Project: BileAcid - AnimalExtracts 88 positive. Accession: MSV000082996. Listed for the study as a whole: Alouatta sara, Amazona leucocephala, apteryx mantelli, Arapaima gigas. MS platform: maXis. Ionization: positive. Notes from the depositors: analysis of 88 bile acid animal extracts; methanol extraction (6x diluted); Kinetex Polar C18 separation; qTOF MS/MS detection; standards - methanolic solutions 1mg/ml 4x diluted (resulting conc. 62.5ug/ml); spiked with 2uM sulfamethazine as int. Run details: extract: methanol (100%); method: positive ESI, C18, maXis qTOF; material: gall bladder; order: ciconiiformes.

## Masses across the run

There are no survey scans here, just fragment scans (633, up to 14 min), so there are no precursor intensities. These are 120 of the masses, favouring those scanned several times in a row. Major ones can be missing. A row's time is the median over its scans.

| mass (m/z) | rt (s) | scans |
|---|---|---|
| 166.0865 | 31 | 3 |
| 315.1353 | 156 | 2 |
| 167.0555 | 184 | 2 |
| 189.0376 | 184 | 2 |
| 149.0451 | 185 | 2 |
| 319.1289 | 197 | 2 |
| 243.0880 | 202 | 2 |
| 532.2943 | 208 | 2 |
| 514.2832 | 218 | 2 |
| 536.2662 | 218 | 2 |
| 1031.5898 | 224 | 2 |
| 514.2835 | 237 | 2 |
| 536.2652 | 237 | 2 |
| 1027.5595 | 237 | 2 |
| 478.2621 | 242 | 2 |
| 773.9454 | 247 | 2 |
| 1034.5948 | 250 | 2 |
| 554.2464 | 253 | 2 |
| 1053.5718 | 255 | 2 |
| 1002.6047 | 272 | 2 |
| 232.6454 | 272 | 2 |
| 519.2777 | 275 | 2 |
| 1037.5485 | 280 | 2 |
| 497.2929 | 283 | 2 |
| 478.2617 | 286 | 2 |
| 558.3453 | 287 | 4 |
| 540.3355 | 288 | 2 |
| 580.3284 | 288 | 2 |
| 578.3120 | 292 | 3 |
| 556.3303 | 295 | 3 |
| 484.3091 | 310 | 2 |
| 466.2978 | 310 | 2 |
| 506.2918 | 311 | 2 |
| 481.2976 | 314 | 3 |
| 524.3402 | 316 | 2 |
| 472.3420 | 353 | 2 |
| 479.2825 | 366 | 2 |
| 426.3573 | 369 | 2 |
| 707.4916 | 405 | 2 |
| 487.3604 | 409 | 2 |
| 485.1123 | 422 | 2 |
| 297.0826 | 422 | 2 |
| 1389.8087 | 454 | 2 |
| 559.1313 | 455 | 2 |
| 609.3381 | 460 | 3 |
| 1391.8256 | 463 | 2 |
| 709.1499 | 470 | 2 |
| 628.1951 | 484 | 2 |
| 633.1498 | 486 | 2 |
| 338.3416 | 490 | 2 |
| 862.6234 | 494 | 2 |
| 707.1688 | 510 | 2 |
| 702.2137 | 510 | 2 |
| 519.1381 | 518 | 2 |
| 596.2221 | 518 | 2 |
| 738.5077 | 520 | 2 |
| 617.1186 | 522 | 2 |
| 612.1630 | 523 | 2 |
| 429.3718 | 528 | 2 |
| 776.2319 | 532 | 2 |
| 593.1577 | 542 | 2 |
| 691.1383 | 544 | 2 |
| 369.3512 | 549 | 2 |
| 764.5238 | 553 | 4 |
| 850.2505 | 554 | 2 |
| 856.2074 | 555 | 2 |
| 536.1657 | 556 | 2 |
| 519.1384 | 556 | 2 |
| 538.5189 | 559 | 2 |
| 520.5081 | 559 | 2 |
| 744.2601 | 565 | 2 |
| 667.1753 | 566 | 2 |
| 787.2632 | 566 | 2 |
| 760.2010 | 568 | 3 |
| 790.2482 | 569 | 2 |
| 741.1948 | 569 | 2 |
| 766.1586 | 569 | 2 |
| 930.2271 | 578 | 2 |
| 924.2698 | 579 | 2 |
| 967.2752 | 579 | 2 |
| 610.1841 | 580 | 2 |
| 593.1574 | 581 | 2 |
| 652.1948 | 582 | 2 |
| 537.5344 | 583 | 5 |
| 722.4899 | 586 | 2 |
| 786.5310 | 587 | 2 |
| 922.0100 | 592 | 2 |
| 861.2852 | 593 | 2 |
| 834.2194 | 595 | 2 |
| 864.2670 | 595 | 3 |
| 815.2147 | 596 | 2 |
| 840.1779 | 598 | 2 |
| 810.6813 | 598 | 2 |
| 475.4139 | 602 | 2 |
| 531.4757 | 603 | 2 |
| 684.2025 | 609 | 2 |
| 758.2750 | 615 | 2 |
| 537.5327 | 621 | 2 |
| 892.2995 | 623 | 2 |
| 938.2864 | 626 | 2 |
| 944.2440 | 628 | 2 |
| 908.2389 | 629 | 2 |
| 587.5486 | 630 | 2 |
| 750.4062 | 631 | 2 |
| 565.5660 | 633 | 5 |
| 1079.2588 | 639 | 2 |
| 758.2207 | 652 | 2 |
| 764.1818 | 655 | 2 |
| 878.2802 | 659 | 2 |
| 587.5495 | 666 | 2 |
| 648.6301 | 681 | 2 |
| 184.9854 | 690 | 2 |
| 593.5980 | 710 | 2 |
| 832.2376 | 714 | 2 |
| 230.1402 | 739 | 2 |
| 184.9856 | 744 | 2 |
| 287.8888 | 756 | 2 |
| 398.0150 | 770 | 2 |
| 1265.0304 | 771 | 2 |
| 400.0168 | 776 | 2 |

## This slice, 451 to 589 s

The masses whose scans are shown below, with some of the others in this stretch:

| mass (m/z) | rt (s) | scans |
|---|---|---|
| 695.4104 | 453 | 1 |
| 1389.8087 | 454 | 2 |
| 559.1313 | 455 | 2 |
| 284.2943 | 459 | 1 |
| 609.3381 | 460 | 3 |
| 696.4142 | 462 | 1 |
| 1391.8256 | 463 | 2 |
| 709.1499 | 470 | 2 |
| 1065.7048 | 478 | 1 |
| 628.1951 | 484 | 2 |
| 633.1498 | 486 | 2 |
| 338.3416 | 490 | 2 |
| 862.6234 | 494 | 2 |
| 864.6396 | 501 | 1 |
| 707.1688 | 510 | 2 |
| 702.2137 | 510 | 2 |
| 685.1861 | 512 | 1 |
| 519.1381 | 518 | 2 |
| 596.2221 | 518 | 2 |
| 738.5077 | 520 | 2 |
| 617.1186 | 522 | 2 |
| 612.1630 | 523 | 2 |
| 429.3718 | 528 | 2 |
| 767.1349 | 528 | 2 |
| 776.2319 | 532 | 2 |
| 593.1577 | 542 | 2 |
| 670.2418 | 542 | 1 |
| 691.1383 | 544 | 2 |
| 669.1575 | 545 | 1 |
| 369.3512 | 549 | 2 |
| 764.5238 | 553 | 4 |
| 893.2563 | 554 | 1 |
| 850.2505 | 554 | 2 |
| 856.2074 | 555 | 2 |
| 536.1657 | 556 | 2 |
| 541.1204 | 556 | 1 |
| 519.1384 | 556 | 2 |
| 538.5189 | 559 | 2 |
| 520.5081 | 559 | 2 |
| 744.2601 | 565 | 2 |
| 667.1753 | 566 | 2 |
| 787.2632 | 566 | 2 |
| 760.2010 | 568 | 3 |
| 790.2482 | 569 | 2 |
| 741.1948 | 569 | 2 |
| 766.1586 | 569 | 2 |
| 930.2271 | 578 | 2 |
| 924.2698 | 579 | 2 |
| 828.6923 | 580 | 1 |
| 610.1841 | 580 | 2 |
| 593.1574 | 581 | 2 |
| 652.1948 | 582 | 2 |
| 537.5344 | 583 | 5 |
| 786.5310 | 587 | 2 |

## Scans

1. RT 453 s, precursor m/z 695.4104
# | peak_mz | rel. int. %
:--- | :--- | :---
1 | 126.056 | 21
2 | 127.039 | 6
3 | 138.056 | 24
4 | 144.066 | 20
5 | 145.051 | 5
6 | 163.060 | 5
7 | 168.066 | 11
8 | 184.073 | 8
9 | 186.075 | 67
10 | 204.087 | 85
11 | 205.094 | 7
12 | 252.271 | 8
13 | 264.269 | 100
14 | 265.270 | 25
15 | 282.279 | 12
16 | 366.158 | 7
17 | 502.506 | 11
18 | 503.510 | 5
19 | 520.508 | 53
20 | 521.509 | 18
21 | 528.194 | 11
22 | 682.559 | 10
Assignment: Small ions: 168.066 C8H10NO3+, 127.039 C6H7O3+.

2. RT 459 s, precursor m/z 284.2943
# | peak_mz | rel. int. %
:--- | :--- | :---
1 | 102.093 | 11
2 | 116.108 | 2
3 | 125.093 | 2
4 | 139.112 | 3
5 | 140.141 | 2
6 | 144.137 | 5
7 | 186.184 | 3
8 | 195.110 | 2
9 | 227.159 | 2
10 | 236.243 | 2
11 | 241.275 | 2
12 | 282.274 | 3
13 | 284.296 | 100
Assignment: Ion C18H38NO+, likely [M+H]+ of C18H37NO; structure open.

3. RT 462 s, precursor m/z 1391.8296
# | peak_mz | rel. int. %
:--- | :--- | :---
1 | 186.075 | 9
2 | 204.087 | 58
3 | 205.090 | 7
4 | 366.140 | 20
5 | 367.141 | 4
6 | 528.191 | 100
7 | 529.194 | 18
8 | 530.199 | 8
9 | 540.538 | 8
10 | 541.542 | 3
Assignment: Ion formula probably C66H123N2O28+. Some main peaks are unassigned, so the spectrum may be mixed.

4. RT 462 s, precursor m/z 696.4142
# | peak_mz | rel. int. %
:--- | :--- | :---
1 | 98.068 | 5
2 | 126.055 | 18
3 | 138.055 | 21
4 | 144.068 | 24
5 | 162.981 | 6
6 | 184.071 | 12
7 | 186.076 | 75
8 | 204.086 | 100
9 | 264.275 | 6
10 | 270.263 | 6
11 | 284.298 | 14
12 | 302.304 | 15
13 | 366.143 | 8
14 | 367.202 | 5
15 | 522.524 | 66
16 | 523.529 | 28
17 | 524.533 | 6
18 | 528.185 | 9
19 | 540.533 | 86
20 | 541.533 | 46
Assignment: Small ions: 138.055 C7H8NO2+, 126.055 C6H8NO2+.

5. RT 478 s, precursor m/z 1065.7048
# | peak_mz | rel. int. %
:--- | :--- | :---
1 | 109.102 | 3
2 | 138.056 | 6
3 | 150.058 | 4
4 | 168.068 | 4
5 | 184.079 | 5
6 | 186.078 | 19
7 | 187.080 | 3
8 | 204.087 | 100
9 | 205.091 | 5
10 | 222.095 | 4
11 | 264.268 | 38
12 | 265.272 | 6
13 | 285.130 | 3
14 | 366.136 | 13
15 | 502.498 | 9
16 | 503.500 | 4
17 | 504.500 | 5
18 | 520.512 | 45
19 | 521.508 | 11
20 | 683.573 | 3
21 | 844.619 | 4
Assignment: [M+H]+ of C54H100N2O18; a weak lead is CCCCCCCCCCCCCC=CC(O)C(COC1OC(CO)C(OC2OC(CO)C(O)C(OC3OC(CO)C(O)C(O)C3NC(C)=O)C2O)C(O)C1O)NC(=O)CCCCCCCCCCCCCCC or something close to it. Confidence 0.53. Class: Sphingolipids.
Structure candidates for C54H100N2O18 [M+H]+, most likely first: CCCCCCCCCCCCCC=CC(O)C(COC1OC(CO)C(OC2OC(CO)C(O)C(OC3OC(CO)C(O)C(O)C3NC(C)=O)C2O)C(O)C1O)NC(=O)CCCCCCCCCCCCCCC 18% | GA2 d18:1/16:0, CCCCCCCCCCCCCC=CC(O)C(COC1OC(CO)C(OC2OC(CO)C(OC3OC(CO)C(O)C(O)C3NC(C)=O)C(O)C2O)C(O)C1O)NC(=O)CCCCCCCCCCCCCCC 17% | other 65%
Peak assignments: 502.498 C34H64NO+ | 366.136 C24H18N2O2+• | 264.268 C18H34N+ | 204.087 C8H14NO5+

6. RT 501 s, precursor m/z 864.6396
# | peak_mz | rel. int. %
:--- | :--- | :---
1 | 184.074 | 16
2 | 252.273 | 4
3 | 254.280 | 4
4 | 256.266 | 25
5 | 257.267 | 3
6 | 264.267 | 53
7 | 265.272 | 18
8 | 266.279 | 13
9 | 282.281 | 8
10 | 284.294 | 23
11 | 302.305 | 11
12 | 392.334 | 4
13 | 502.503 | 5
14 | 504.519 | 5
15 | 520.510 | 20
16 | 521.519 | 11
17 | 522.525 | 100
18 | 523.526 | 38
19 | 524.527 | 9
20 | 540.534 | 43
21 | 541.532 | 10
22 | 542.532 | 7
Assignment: Ion formula probably C46H90NO13+. This spectrum alone may not be enough to confirm it. Confidence 0.71.
Peak assignments: 540.534 C34H70NO3+ | 522.525 C34H68NO2+ | 520.510 C34H66NO2+ | 302.305 C18H40NO2+ | 284.294 C18H38NO+

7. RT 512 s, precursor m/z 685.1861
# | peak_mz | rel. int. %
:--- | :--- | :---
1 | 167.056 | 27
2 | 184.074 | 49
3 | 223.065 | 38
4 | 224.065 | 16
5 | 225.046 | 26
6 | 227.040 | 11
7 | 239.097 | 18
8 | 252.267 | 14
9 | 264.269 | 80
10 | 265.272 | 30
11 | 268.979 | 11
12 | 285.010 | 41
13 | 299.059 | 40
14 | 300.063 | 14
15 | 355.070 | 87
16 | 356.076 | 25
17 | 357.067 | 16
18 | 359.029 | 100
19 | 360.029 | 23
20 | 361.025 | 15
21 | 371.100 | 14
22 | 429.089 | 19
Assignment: Likely siloxane background ion. Confidence 0.95.

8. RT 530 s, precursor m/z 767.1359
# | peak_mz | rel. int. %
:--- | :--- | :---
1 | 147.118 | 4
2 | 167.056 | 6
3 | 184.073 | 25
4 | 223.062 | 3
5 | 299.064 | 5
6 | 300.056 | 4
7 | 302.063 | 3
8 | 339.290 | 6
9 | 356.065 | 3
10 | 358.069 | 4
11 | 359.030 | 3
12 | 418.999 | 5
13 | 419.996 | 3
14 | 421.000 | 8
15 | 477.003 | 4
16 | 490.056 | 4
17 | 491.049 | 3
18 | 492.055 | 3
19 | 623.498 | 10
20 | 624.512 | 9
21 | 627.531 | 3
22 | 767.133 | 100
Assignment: Small ions: 167.056 C6H7N4O2+.

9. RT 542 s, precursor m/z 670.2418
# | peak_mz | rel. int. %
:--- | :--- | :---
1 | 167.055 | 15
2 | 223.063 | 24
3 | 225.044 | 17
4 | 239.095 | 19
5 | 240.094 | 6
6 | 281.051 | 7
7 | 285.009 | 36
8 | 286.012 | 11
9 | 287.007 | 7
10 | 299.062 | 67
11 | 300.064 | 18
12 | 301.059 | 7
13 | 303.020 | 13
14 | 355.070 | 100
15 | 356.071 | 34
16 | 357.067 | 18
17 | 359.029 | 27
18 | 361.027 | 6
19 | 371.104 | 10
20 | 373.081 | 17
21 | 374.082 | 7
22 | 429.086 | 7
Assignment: Likely siloxane background ion. Confidence 0.95.

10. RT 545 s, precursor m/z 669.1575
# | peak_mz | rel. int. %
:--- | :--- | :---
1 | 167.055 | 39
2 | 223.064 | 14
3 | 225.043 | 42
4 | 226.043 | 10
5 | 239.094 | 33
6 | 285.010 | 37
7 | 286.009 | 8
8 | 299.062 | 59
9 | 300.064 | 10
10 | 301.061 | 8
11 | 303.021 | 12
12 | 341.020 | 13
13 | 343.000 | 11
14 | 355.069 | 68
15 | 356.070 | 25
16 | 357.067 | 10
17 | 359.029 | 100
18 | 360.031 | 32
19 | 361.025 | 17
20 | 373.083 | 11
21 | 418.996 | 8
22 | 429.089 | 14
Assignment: Likely siloxane background ion. Confidence 0.95.

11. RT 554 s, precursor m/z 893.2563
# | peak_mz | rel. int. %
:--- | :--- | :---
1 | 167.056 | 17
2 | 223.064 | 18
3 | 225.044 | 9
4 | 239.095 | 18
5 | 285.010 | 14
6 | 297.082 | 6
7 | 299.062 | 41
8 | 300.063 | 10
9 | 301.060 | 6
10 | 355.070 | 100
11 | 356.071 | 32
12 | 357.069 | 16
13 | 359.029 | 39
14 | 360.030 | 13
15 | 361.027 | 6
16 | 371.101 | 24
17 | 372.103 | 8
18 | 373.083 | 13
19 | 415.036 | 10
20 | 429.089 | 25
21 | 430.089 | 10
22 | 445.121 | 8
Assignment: Likely siloxane background ion. Confidence 0.95.

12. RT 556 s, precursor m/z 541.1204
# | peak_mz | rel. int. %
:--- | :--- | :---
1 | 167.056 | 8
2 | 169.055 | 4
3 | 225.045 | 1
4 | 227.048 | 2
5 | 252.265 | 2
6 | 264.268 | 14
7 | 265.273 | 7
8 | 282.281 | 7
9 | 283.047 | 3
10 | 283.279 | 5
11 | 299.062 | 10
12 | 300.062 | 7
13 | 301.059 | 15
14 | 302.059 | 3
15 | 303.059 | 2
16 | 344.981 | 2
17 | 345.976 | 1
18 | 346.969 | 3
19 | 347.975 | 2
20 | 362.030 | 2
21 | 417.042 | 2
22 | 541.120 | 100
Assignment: Small ions: 167.056 C6H7N4O2+.

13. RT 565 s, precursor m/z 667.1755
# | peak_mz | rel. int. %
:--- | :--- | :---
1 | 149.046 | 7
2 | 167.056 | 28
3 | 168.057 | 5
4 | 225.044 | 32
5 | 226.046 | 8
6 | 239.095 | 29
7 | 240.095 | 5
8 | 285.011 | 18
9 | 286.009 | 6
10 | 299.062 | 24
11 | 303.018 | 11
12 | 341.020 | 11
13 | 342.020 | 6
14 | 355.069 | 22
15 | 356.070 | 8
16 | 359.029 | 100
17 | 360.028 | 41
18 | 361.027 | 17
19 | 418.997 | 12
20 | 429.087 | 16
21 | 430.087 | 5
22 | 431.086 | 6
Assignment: Likely siloxane background ion. Confidence 0.95.

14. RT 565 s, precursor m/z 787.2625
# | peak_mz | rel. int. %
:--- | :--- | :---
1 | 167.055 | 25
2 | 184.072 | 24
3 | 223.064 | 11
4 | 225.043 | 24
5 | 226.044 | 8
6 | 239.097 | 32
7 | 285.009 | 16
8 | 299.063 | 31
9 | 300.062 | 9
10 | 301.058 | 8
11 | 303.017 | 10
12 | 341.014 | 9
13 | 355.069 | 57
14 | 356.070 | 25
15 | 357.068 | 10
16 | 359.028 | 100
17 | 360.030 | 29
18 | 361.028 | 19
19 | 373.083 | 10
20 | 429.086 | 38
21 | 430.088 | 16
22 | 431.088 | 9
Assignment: Likely siloxane background ion. Confidence 0.95.

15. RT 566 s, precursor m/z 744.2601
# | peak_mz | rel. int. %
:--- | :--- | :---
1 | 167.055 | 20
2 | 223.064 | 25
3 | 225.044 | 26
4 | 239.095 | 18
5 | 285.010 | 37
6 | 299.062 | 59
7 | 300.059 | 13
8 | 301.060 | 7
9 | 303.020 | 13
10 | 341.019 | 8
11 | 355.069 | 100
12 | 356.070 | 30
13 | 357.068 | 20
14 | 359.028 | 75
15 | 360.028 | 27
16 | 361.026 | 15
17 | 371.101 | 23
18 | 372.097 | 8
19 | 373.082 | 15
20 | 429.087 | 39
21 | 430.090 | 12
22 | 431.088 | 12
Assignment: Likely siloxane background ion. Confidence 0.95.

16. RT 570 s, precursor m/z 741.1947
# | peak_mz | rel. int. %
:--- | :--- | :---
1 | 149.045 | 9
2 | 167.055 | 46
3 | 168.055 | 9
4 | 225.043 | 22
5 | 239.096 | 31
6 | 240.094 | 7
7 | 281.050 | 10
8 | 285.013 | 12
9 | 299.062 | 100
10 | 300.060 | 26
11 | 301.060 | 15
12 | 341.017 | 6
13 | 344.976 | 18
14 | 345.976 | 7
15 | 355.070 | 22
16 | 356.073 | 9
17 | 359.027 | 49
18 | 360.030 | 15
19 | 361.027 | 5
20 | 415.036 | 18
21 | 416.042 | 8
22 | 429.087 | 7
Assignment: Likely siloxane background ion. Confidence 0.95.

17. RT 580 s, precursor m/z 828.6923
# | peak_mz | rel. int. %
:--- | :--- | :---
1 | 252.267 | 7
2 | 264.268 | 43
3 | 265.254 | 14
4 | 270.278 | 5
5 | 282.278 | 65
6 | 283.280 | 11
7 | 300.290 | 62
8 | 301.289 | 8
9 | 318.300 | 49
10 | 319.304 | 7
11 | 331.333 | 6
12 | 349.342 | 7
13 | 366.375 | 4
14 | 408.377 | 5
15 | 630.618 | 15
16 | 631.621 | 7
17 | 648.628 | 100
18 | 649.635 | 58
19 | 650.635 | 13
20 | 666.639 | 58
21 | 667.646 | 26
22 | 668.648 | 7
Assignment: Probably HexCer 42:1;O3, C48H93NO9, as [M+H]+. Confidence 0.83.
Peak assignments: 666.639 C42H84NO4+ | 648.628 C42H82NO3+ | 630.618 C42H80NO2+ | 318.300 C18H40NO3+ | 301.289 C22H37+ | 300.290 C18H38NO2+ | 282.278 C18H36NO+ | 264.268 C18H34N+

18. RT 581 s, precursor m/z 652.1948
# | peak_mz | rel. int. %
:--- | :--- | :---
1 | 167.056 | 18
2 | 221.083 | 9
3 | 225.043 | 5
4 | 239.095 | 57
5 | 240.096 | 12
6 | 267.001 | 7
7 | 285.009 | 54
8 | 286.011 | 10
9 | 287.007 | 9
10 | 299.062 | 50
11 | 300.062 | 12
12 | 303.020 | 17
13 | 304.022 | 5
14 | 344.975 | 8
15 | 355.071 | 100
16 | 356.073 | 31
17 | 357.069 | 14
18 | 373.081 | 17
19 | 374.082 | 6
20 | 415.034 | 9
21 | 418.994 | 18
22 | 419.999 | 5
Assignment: Likely siloxane background ion. Confidence 0.95.

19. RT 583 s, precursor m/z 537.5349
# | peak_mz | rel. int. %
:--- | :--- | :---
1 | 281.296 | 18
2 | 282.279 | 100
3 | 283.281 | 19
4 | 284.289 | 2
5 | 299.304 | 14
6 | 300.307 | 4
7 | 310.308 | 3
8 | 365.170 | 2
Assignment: Ion C34H69N2O2+, likely [M+H]+ of C34H68N2O2; structure open. This scan alone may not settle the call. Confidence 0.74.
Structure candidates for C34H68N2O2 [M+H]+, most likely first: N-[2-(hexadecanoylamino)ethyl]hexadecanamide, CCCCCCCCCCCCCCCC(=O)NCCNC(=O)CCCCCCCCCCCCCCC 36% | other 64%
Peak assignments: 282.279 C18H36NO+ | 281.296 C18H37N2+

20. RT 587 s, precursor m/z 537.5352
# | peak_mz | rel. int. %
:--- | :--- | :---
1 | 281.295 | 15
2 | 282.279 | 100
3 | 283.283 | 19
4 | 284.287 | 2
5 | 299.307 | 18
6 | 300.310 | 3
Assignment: [M+H]+ of C34H68N2O2; a weak lead is N-[2-(hexadecanoylamino)ethyl]hexadecanamide, CCCCCCCCCCCCCCCC(=O)NCCNC(=O)CCCCCCCCCCCCCCC or something close to it. Confidence 0.50. Class: Fatty Acyls.
Peak assignments: 282.279 C18H36NO+ | 281.295 C18H37N2+

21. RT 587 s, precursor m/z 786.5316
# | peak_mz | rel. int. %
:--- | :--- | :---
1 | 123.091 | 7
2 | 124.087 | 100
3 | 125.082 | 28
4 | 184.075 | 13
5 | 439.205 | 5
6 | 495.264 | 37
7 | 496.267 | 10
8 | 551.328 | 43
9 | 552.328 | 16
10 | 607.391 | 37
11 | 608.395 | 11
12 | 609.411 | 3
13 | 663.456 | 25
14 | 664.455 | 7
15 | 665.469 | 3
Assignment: Small ions: 125.082 C5H9N4+, 124.087 C6H10N3+.

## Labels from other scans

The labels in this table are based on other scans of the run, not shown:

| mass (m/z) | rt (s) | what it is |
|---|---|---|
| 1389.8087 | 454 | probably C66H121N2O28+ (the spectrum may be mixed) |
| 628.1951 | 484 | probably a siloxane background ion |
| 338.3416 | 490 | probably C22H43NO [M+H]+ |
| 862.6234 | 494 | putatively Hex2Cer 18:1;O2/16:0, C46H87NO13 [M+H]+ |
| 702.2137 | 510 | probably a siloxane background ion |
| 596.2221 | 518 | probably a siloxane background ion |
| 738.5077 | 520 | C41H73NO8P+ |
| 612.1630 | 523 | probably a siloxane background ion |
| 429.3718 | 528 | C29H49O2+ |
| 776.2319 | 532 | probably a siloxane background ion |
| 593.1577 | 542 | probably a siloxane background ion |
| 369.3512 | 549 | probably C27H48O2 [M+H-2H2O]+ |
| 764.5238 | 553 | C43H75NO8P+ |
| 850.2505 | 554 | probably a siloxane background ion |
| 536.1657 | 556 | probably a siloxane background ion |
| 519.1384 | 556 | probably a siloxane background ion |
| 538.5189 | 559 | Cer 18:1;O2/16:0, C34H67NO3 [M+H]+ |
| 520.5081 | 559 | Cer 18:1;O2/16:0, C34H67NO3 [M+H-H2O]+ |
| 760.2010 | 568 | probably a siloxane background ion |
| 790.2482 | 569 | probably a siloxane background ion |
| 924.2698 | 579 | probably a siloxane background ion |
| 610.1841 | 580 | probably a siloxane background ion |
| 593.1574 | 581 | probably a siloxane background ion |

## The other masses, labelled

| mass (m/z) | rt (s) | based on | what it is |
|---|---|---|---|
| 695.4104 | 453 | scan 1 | unknown |
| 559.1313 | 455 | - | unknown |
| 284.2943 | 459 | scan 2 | probably C18H37NO [M+H]+ |
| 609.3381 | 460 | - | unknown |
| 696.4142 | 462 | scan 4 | unknown |
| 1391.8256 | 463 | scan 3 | tentatively C66H123N2O28+ (the spectrum may be mixed) |
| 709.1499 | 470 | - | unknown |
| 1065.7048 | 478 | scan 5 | tentatively CCCCCCCCCCCCCC=CC(O)C(COC1OC(CO)C(OC2OC(CO)C(O)C(OC3OC(CO)C(O)C(O)C3NC(C)=O)C2O)C(O)C1O)NC(=O)CCCCCCCCCCCCCCC or an isomer, C54H100N2O18 [M+H]+ |
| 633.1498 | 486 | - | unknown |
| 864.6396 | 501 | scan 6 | tentatively C46H90NO13+ |
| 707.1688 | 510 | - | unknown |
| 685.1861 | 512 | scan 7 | probably a siloxane background ion |
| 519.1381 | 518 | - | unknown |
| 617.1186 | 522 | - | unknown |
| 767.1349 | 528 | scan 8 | unknown |
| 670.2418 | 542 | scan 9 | probably a siloxane background ion |
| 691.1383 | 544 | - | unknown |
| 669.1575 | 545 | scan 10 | probably a siloxane background ion |
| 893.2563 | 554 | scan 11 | probably a siloxane background ion |
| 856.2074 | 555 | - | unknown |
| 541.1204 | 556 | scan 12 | unknown |
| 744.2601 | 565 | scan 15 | probably a siloxane background ion |
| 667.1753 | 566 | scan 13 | probably a siloxane background ion |
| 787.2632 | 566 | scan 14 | probably a siloxane background ion |
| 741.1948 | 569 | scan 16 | probably a siloxane background ion |
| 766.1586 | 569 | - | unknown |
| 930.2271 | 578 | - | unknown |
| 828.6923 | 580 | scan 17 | likely HexCer 42:1;O3, C48H93NO9 [M+H]+ |
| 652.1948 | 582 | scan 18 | probably a siloxane background ion |
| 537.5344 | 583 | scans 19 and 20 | tentatively N-[2-(hexadecanoylamino)ethyl]hexadecanamide or an isomer, C34H68N2O2 [M+H]+, usually a lab contaminant |
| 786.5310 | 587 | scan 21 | unknown |